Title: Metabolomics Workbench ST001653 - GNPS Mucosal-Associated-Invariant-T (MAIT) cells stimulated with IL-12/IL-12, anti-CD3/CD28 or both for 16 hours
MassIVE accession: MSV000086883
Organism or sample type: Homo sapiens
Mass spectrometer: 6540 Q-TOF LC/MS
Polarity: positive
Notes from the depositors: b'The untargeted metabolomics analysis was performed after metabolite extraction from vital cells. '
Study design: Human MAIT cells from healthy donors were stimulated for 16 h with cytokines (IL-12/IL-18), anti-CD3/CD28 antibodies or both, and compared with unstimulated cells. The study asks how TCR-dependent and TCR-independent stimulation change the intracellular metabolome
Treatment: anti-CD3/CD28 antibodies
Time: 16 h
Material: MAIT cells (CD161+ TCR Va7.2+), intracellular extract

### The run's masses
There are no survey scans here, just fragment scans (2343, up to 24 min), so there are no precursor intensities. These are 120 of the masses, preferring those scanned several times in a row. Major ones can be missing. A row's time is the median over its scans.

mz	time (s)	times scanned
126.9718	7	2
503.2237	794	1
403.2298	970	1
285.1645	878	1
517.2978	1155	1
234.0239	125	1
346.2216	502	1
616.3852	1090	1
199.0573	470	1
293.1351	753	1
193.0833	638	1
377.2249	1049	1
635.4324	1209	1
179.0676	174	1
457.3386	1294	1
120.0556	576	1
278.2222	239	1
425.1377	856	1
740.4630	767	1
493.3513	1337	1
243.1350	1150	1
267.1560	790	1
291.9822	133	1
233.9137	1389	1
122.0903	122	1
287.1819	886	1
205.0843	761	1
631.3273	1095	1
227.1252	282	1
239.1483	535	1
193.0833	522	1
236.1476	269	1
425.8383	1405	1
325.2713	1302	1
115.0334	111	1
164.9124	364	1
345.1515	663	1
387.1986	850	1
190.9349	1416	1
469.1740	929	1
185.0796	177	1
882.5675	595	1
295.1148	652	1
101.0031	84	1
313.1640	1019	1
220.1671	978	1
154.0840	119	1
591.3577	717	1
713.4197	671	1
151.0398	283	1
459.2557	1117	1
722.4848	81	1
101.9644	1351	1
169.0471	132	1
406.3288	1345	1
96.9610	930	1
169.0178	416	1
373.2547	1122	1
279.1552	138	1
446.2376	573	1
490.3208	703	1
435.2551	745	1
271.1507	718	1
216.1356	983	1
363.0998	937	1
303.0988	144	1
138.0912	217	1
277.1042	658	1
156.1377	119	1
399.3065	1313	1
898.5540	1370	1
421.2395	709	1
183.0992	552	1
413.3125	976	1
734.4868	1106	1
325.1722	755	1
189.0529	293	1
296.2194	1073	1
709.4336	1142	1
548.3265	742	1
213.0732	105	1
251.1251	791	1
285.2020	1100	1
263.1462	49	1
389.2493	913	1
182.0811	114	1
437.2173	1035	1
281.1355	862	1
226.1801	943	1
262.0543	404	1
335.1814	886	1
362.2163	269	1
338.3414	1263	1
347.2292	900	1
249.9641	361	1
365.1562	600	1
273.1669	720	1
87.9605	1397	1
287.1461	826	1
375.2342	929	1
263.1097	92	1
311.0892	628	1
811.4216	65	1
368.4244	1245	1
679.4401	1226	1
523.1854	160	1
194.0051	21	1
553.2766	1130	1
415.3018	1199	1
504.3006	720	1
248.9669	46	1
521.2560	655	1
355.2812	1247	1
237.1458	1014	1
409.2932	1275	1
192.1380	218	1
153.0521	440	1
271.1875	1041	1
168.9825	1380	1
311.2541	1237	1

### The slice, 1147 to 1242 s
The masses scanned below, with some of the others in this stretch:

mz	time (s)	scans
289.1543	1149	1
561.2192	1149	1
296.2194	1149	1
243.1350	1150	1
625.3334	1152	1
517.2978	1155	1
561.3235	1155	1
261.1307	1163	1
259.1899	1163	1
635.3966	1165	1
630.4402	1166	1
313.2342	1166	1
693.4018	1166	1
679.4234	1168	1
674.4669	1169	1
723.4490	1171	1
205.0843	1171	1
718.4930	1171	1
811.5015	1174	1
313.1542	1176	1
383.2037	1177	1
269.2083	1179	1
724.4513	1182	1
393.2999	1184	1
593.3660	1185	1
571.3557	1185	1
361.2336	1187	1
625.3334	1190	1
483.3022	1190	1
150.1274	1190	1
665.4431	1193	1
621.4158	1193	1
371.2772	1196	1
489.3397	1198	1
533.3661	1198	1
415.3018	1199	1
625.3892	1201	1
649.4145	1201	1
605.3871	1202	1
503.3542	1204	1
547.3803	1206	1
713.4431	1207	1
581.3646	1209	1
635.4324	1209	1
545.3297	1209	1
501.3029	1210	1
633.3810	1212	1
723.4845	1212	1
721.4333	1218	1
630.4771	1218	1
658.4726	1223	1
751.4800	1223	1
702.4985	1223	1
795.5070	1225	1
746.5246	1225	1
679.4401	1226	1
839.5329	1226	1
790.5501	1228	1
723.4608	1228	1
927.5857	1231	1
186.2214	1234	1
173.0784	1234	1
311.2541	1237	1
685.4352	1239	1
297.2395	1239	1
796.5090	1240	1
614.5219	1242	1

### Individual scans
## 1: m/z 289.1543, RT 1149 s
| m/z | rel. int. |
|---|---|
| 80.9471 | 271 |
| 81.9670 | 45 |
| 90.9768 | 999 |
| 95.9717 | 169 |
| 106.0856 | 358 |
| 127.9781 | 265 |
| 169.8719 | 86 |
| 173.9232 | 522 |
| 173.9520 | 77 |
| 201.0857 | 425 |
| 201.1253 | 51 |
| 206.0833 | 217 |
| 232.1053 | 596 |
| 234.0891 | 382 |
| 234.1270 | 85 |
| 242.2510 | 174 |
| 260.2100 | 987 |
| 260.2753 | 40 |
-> Tentative composition C12H27NaO4P+. A better scan would help confirm this. Some main peaks are unassigned, so the spectrum may be mixed.

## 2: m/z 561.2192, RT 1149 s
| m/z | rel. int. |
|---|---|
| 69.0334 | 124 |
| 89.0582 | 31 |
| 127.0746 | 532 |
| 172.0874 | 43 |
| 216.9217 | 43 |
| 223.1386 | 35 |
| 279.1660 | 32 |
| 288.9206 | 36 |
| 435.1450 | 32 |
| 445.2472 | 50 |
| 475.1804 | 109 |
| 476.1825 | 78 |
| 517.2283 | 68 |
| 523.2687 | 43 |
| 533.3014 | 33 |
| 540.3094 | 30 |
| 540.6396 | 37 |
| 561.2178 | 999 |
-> Neutral losses: CO2 to 517.2283. Fragments with one fitting formula: 69.0334 C4H5O+. Formula: undetermined. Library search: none.

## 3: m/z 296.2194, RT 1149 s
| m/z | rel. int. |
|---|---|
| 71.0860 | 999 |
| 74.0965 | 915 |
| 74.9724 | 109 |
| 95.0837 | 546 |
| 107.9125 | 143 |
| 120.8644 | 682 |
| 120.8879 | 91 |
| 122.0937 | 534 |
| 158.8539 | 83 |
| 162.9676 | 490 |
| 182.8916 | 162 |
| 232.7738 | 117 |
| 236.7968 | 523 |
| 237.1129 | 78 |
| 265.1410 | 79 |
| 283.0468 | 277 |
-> Fragments with one fitting formula: 74.0965 C4H12N+, 71.0860 C5H11+. Formula: undetermined. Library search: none.

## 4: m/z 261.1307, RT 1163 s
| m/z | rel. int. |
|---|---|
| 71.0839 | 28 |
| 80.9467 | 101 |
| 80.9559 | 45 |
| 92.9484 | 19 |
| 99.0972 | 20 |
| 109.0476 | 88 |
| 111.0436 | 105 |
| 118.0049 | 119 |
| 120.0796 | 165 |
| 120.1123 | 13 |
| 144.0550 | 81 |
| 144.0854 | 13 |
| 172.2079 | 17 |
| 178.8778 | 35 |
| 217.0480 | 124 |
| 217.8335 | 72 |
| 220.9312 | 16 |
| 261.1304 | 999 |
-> Fragments with one fitting formula: 120.1123 C4H14N3O+, 120.0796 C8H10N+. Often a marker: 120.0796 (phenylalanine immonium); isomers are possible. Formula: undetermined. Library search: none.

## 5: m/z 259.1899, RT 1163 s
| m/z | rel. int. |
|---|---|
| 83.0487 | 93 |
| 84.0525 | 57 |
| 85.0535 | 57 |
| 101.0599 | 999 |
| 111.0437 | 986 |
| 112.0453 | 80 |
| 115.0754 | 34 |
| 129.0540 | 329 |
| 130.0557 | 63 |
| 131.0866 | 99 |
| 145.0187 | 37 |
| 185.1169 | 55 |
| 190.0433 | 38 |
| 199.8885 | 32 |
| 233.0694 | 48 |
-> Likely formula C14H26O4 ([M+H]+, ion C14H27O4+).
Structure candidates for C14H26O4 [M+H]+, most likely first:
Diisobutyl adipate, CC(C)COC(=O)CCCCC(=O)OCC(C)C: 0.25
dibutyladipate, CCCCOC(=O)CCCCC(=O)OCCCC: 0.14
none of these: 0.61

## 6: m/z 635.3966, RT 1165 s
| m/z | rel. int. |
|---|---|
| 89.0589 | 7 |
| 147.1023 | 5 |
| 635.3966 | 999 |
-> [M+Na]+ of C30H60O12; best candidate, uncertain: CCCCCCCCCC(=O)OCCOCCOCCOCCOCCOCCOCCOCCOCCOCCO. Another ion of the same compound would help confirm this.

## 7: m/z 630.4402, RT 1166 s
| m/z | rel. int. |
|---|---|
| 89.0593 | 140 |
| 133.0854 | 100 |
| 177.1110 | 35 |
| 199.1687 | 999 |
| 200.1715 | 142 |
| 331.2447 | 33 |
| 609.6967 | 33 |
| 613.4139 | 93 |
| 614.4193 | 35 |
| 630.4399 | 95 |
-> Appears at about the same time as scan 6, and the two masses fit one molecule, C30H60O12, as [M+Na]+ there and [M+NH4]+ here. [M+NH4]+ of C30H60O12, probably CCCCCCCCCC(=O)OCCOCCOCCOCCOCCOCCOCCOCCOCCOCCO.
Structure candidates for C30H60O12 [M+NH4]+, most likely first:
CCCCCCCCCC(=O)OCCOCCOCCOCCOCCOCCOCCOCCOCCOCCO: 0.73
none of these: 0.27

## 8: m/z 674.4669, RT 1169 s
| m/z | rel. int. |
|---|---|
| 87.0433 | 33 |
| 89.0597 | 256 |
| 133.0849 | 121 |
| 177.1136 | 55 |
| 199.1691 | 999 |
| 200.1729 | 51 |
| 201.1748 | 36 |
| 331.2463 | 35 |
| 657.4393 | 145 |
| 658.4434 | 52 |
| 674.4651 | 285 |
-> Neutral losses: NH3 to 657.4393. [M+NH4]+ of C32H64O13, probably CCCCCCCCCC(=O)OCCOCCOCCOCCOCCOCCOCCOCCOCCOCCOCCO.
Structure candidates for C32H64O13 [M+NH4]+, most likely first:
CCCCCCCCCC(=O)OCCOCCOCCOCCOCCOCCOCCOCCOCCOCCOCCO: 0.75
none of these: 0.25

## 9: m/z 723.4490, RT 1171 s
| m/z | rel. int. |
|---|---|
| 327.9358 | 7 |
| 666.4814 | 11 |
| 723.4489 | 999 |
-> Composition C34H68NaO14+; not identified further. Another ion of the same compound would help confirm this.

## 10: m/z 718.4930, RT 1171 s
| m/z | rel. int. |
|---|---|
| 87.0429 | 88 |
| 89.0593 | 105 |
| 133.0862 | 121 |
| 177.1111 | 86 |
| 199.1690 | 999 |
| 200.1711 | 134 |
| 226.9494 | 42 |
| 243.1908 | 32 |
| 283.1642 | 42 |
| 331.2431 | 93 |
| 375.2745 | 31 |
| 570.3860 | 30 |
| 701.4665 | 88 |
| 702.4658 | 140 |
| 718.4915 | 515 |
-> [M+NH4]+ of C34H68O14; best candidate, uncertain: CCCCCCCCCC(=O)OCCOCCOCCOCCOCCOCCOCCOCCOCCOCCOCCOCCO.
Structure candidates for C34H68O14 [M+NH4]+, most likely first:
CCCCCCCCCC(=O)OCCOCCOCCOCCOCCOCCOCCOCCOCCOCCOCCOCCO: 0.60
none of these: 0.40

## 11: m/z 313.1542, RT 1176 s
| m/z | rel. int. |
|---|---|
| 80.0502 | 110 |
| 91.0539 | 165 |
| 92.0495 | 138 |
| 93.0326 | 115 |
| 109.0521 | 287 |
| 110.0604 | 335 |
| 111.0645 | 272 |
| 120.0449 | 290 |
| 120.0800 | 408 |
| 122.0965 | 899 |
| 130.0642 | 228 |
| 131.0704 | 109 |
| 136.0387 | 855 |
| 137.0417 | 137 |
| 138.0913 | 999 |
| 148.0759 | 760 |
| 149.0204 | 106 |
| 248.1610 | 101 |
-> Formula C18H20N2O3, ion [M+H]+. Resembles Hostavin VSU P (c1(OCC)ccccc1NC(=O)C(=O)Nc1ccccc1CC) but not peak for peak; possibly an isomer.

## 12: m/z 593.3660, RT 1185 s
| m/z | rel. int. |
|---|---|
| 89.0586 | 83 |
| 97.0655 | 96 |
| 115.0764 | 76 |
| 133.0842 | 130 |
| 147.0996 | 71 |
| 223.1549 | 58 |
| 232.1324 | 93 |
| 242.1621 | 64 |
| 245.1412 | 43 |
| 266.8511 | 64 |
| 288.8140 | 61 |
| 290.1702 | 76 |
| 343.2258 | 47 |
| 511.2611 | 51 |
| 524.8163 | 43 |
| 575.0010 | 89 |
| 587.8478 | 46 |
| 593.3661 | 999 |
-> Tentative composition C28H58KO10+. Another ion of the same compound would help confirm this.

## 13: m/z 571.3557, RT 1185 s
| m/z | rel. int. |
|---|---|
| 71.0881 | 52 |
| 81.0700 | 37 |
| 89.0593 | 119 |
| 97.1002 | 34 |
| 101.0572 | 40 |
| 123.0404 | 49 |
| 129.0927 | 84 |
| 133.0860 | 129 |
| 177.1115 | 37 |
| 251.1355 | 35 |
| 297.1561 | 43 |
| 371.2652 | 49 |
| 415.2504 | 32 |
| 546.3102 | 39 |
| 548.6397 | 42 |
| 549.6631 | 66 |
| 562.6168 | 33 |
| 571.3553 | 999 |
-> Fragments with one fitting formula: 133.0860 C6H13O3+, 97.1002 C7H13+, 89.0593 C4H9O2+, 81.0700 C6H9+. Often a marker: 133.0860 (polyethylene glycol unit), 89.0593 (polyethylene glycol unit); isomers are possible. Formula: undetermined. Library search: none.

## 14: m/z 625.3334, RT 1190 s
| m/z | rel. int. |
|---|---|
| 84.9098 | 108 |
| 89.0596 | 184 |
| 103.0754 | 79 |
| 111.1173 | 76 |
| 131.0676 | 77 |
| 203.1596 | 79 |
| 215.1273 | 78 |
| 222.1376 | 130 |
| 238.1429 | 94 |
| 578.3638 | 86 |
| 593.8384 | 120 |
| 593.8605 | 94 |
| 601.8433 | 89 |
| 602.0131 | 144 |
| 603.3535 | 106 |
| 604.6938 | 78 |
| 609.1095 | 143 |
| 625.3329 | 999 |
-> Fragments with one fitting formula: 111.1173 C8H15+, 103.0754 C5H11O2+, 89.0596 C4H9O2+. Often a marker: 89.0596 (polyethylene glycol unit); isomers are possible. Formula: undetermined. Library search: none.

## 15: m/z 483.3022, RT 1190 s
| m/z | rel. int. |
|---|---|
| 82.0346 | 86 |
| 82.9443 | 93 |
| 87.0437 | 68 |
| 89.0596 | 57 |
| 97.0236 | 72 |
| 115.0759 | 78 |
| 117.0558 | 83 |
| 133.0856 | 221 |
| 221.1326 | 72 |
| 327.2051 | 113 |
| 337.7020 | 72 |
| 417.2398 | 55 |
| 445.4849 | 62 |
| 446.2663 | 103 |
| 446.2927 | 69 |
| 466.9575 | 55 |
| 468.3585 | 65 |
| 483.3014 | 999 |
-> Fragments with one fitting formula: 115.0759 C6H11O2+, 89.0596 C4H9O2+, 87.0437 C4H7O2+. Often a marker: 89.0596 (polyethylene glycol unit); isomers are possible. Formula: undetermined. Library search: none.

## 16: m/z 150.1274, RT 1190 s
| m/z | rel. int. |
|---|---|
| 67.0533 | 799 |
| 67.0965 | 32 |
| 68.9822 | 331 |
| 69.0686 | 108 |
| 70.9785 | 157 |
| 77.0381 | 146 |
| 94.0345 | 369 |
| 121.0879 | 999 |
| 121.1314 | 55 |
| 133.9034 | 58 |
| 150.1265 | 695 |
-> Fragments: 77.0381 C6H5+, 67.0533 C5H7+. Composition C10H16N+; not identified further. Class: Organonitrogen compounds.

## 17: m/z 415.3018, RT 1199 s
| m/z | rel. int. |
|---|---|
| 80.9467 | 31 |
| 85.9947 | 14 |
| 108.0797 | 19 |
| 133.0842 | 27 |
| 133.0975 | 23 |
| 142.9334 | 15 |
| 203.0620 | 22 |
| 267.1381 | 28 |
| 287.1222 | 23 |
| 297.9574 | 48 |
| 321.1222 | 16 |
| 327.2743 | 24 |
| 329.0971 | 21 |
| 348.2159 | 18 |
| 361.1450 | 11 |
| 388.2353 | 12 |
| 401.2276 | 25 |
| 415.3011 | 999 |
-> Tentative composition C21H44NaO6+. Another ion of the same compound would help confirm this.

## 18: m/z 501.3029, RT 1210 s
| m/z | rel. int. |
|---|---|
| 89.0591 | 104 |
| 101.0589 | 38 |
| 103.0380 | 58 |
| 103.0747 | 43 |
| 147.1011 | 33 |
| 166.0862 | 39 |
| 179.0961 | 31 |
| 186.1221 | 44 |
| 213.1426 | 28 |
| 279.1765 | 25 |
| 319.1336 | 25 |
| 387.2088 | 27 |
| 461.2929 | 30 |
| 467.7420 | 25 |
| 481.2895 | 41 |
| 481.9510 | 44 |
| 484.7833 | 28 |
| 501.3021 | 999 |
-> Fragments with one fitting formula: 103.0380 C4H7O3+, 89.0591 C4H9O2+. Often a marker: 89.0591 (polyethylene glycol unit); isomers are possible. Formula: undetermined. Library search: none.

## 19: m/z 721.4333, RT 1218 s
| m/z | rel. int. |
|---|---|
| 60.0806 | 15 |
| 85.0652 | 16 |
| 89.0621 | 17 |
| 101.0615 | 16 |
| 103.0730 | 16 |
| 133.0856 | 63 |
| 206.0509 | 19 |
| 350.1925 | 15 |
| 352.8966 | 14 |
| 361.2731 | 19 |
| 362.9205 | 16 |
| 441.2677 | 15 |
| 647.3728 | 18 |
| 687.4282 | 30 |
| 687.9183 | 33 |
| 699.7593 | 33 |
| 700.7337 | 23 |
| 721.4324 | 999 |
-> Fragments with one fitting formula: 85.0652 C5H9O+, 60.0806 C3H10N+. Formula: undetermined. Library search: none.

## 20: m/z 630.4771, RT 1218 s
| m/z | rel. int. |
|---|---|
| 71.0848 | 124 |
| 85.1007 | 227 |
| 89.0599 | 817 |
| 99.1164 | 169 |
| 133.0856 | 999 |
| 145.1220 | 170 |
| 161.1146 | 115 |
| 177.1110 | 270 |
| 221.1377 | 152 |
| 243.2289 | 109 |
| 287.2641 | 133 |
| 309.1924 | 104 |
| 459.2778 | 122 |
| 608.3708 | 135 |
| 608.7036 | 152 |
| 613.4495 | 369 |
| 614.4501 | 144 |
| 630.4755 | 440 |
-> Neutral losses: NH3 to 613.4495. Fragment formulas: 133.0856 C6H13O3+, 89.0599 C4H9O2+. Likely formula C31H64O11 ([M+NH4]+, ion C31H68NO11+). Class: Organooxygen compounds.
Structure candidates for C31H64O11 [M+NH4]+, most likely first:
CCCCCCCCCCCOCCOCCOCCOCCOCCOCCOCCOCCOCCOCCO: 0.48
none of these: 0.52

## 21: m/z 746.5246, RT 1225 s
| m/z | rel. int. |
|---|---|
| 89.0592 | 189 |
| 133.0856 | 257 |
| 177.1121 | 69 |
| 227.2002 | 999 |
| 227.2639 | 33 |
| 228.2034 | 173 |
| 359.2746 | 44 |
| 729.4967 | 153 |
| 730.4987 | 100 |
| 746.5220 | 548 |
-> Neutral losses: NH3 to 729.4967. Likely CCCCCCCCCCCC(=O)OCCOCCOCCOCCOCCOCCOCCOCCOCCOCCOCCOCCO or a close isomer (C36H72O14, [M+NH4]+). Class: Fatty Acyls.

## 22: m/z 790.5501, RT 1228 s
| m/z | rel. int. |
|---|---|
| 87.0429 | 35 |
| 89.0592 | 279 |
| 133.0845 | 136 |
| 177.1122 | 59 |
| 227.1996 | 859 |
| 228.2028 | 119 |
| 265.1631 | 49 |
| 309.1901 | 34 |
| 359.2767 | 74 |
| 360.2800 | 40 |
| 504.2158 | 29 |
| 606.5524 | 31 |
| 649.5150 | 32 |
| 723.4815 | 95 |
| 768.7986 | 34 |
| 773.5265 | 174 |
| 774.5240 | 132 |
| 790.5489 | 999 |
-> Likely CCCCCCCCCCCC(=O)OCCOCCOCCOCCOCCOCCOCCOCCOCCOCCOCCOCCOCCO or a close isomer (C38H76O15, [M+NH4]+). Class: Fatty Acyls.

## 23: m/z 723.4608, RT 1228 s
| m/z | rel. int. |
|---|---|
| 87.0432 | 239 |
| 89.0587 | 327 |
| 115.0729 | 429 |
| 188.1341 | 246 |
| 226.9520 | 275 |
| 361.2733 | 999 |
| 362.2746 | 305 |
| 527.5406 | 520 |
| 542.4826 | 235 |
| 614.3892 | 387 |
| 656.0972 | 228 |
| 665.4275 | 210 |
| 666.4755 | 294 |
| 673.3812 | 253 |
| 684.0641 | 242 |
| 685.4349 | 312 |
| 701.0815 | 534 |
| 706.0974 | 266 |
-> Fragments with one fitting formula: 89.0587 C4H9O2+, 87.0432 C4H7O2+. Often a marker: 89.0587 (polyethylene glycol unit); isomers are possible. Formula: undetermined. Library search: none.

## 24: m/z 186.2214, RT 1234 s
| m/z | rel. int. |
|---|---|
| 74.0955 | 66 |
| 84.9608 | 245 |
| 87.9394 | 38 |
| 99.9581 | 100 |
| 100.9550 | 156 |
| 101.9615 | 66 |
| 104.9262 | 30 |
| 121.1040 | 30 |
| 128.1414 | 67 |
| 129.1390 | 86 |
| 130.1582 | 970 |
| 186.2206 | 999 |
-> Assigned product ions: 130.1582 C8H20N+, 74.0955 C4H12N+. Composition C12H28N+; not identified further.

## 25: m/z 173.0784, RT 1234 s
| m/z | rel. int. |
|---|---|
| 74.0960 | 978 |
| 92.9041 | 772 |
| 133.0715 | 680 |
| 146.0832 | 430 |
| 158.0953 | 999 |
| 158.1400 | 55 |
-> Formula: undetermined. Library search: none.

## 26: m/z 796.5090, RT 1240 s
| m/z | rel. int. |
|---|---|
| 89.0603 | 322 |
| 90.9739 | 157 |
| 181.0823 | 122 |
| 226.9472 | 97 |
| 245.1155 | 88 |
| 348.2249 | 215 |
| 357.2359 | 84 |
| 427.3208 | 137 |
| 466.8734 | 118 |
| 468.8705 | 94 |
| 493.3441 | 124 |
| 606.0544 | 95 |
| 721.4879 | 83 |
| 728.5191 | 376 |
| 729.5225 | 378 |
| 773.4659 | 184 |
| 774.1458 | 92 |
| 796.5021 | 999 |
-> Fragments with one fitting formula: 89.0603 C4H9O2+. Often a marker: 89.0603 (polyethylene glycol unit); isomers are possible. Formula: undetermined. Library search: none.

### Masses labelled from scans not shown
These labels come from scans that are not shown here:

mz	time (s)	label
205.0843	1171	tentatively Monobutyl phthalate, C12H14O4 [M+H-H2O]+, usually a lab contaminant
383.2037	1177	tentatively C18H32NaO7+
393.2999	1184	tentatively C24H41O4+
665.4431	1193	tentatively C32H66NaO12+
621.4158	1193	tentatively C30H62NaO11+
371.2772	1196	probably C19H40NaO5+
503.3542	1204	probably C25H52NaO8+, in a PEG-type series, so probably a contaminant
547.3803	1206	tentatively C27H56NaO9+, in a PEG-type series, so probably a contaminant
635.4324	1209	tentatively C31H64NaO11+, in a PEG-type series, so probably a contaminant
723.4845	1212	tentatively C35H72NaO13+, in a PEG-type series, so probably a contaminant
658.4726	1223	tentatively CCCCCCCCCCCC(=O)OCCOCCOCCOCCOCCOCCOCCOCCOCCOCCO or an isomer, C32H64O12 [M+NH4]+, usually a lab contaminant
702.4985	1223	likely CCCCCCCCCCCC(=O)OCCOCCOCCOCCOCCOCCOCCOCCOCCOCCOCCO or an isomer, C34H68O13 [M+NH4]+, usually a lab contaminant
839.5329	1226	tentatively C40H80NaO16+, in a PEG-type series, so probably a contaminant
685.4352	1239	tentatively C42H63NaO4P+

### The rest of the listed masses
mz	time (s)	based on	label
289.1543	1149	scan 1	tentatively C12H27NaO4P+ (the spectrum may be mixed)
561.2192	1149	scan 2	not assigned
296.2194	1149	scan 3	not assigned
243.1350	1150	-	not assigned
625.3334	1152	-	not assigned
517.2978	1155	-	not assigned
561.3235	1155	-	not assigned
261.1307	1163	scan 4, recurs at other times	not assigned (perhaps background, or a peak's tail)
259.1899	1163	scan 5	probably C14H26O4 [M+H]+
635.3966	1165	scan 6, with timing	probably [M+Na]+ of the molecule that gives 630.4402 (C30H60O12), usually a lab contaminant
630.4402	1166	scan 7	likely CCCCCCCCCC(=O)OCCOCCOCCOCCOCCOCCOCCOCCOCCOCCO, C30H60O12 [M+NH4]+, usually a lab contaminant
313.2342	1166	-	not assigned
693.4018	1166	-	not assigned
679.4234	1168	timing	probably [M+Na]+ of the molecule that gives 674.4669 (C32H64O13), usually a lab contaminant
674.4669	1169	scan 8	likely CCCCCCCCCC(=O)OCCOCCOCCOCCOCCOCCOCCOCCOCCOCCOCCO, C32H64O13 [M+NH4]+, usually a lab contaminant
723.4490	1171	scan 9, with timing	probably [M+Na]+ of the molecule that gives 718.4930 (C34H68O14), usually a lab contaminant
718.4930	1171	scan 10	tentatively CCCCCCCCCC(=O)OCCOCCOCCOCCOCCOCCOCCOCCOCCOCCOCCOCCO, C34H68O14 [M+NH4]+, usually a lab contaminant
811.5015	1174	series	likely an ethoxylated polymer, in a series with steps of C2H4O
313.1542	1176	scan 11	tentatively Hostavin VSU P or an isomer, C18H20N2O3 [M+H]+, usually a lab contaminant
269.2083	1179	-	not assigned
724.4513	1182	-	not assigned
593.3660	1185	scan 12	tentatively C28H58KO10+
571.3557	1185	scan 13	not assigned
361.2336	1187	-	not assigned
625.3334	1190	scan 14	not assigned
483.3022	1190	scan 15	not assigned
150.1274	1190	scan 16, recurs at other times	C10H16N+ (perhaps background, or a peak's tail)
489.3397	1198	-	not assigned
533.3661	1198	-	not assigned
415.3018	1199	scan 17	tentatively C21H44NaO6+
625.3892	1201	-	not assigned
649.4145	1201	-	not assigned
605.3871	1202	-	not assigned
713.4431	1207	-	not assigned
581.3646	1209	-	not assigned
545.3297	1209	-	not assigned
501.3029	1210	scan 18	not assigned
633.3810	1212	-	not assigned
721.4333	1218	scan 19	not assigned
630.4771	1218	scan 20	probably C31H64O11 [M+NH4]+
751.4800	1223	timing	probably [M+Na]+ of the molecule that gives 746.5246 (C36H72O14), usually a lab contaminant
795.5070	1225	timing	probably [M+Na]+ of the molecule that gives 790.5501 (C38H76O15), usually a lab contaminant
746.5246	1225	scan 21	likely CCCCCCCCCCCC(=O)OCCOCCOCCOCCOCCOCCOCCOCCOCCOCCOCCOCCO or an isomer, C36H72O14 [M+NH4]+, usually a lab contaminant
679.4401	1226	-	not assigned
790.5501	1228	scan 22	likely CCCCCCCCCCCC(=O)OCCOCCOCCOCCOCCOCCOCCOCCOCCOCCOCCOCCOCCO or an isomer, C38H76O15 [M+NH4]+, usually a lab contaminant
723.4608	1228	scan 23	not assigned
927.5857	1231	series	likely an ethoxylated polymer, in a series with steps of C2H4O
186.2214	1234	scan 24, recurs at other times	C12H28N+ (perhaps background, or a peak's tail)
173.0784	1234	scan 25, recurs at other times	not assigned (perhaps background, or a peak's tail)
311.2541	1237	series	likely an ethoxylated polymer, in a series with steps of C2H4O
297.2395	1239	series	likely an ethoxylated polymer, in a series with steps of C2H4O
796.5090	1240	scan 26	not assigned
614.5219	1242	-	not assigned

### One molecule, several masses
- At 1166 s, 2 masses probably come from one molecule, likely CCCCCCCCCC(=O)OCCOCCOCCOCCOCCOCCOCCOCCOCCOCCO (C30H60O12), usually a lab contaminant: 630.4402 [M+NH4]+ and 635.3966 [M+Na]+.
- At 1169 s, 2 masses probably come from one molecule, likely CCCCCCCCCC(=O)OCCOCCOCCOCCOCCOCCOCCOCCOCCOCCOCCO (C32H64O13), usually a lab contaminant: 674.4669 [M+NH4]+ and 679.4234 [M+Na]+.
- At 1171 s, 2 masses probably come from one molecule, tentatively CCCCCCCCCC(=O)OCCOCCOCCOCCOCCOCCOCCOCCOCCOCCOCCOCCO (C34H68O14), usually a lab contaminant: 718.4930 [M+NH4]+ and 723.4490 [M+Na]+.
- At 1225 s, 2 masses probably come from one molecule, likely CCCCCCCCCCCC(=O)OCCOCCOCCOCCOCCOCCOCCOCCOCCOCCOCCOCCO or an isomer (C36H72O14), usually a lab contaminant: 746.5246 [M+NH4]+ and 751.4800 [M+Na]+.
- At 1228 s, 2 masses probably come from one molecule, likely CCCCCCCCCCCC(=O)OCCOCCOCCOCCOCCOCCOCCOCCOCCOCCOCCOCCOCCO or an isomer (C38H76O15), usually a lab contaminant: 790.5501 [M+NH4]+ and 795.5070 [M+Na]+.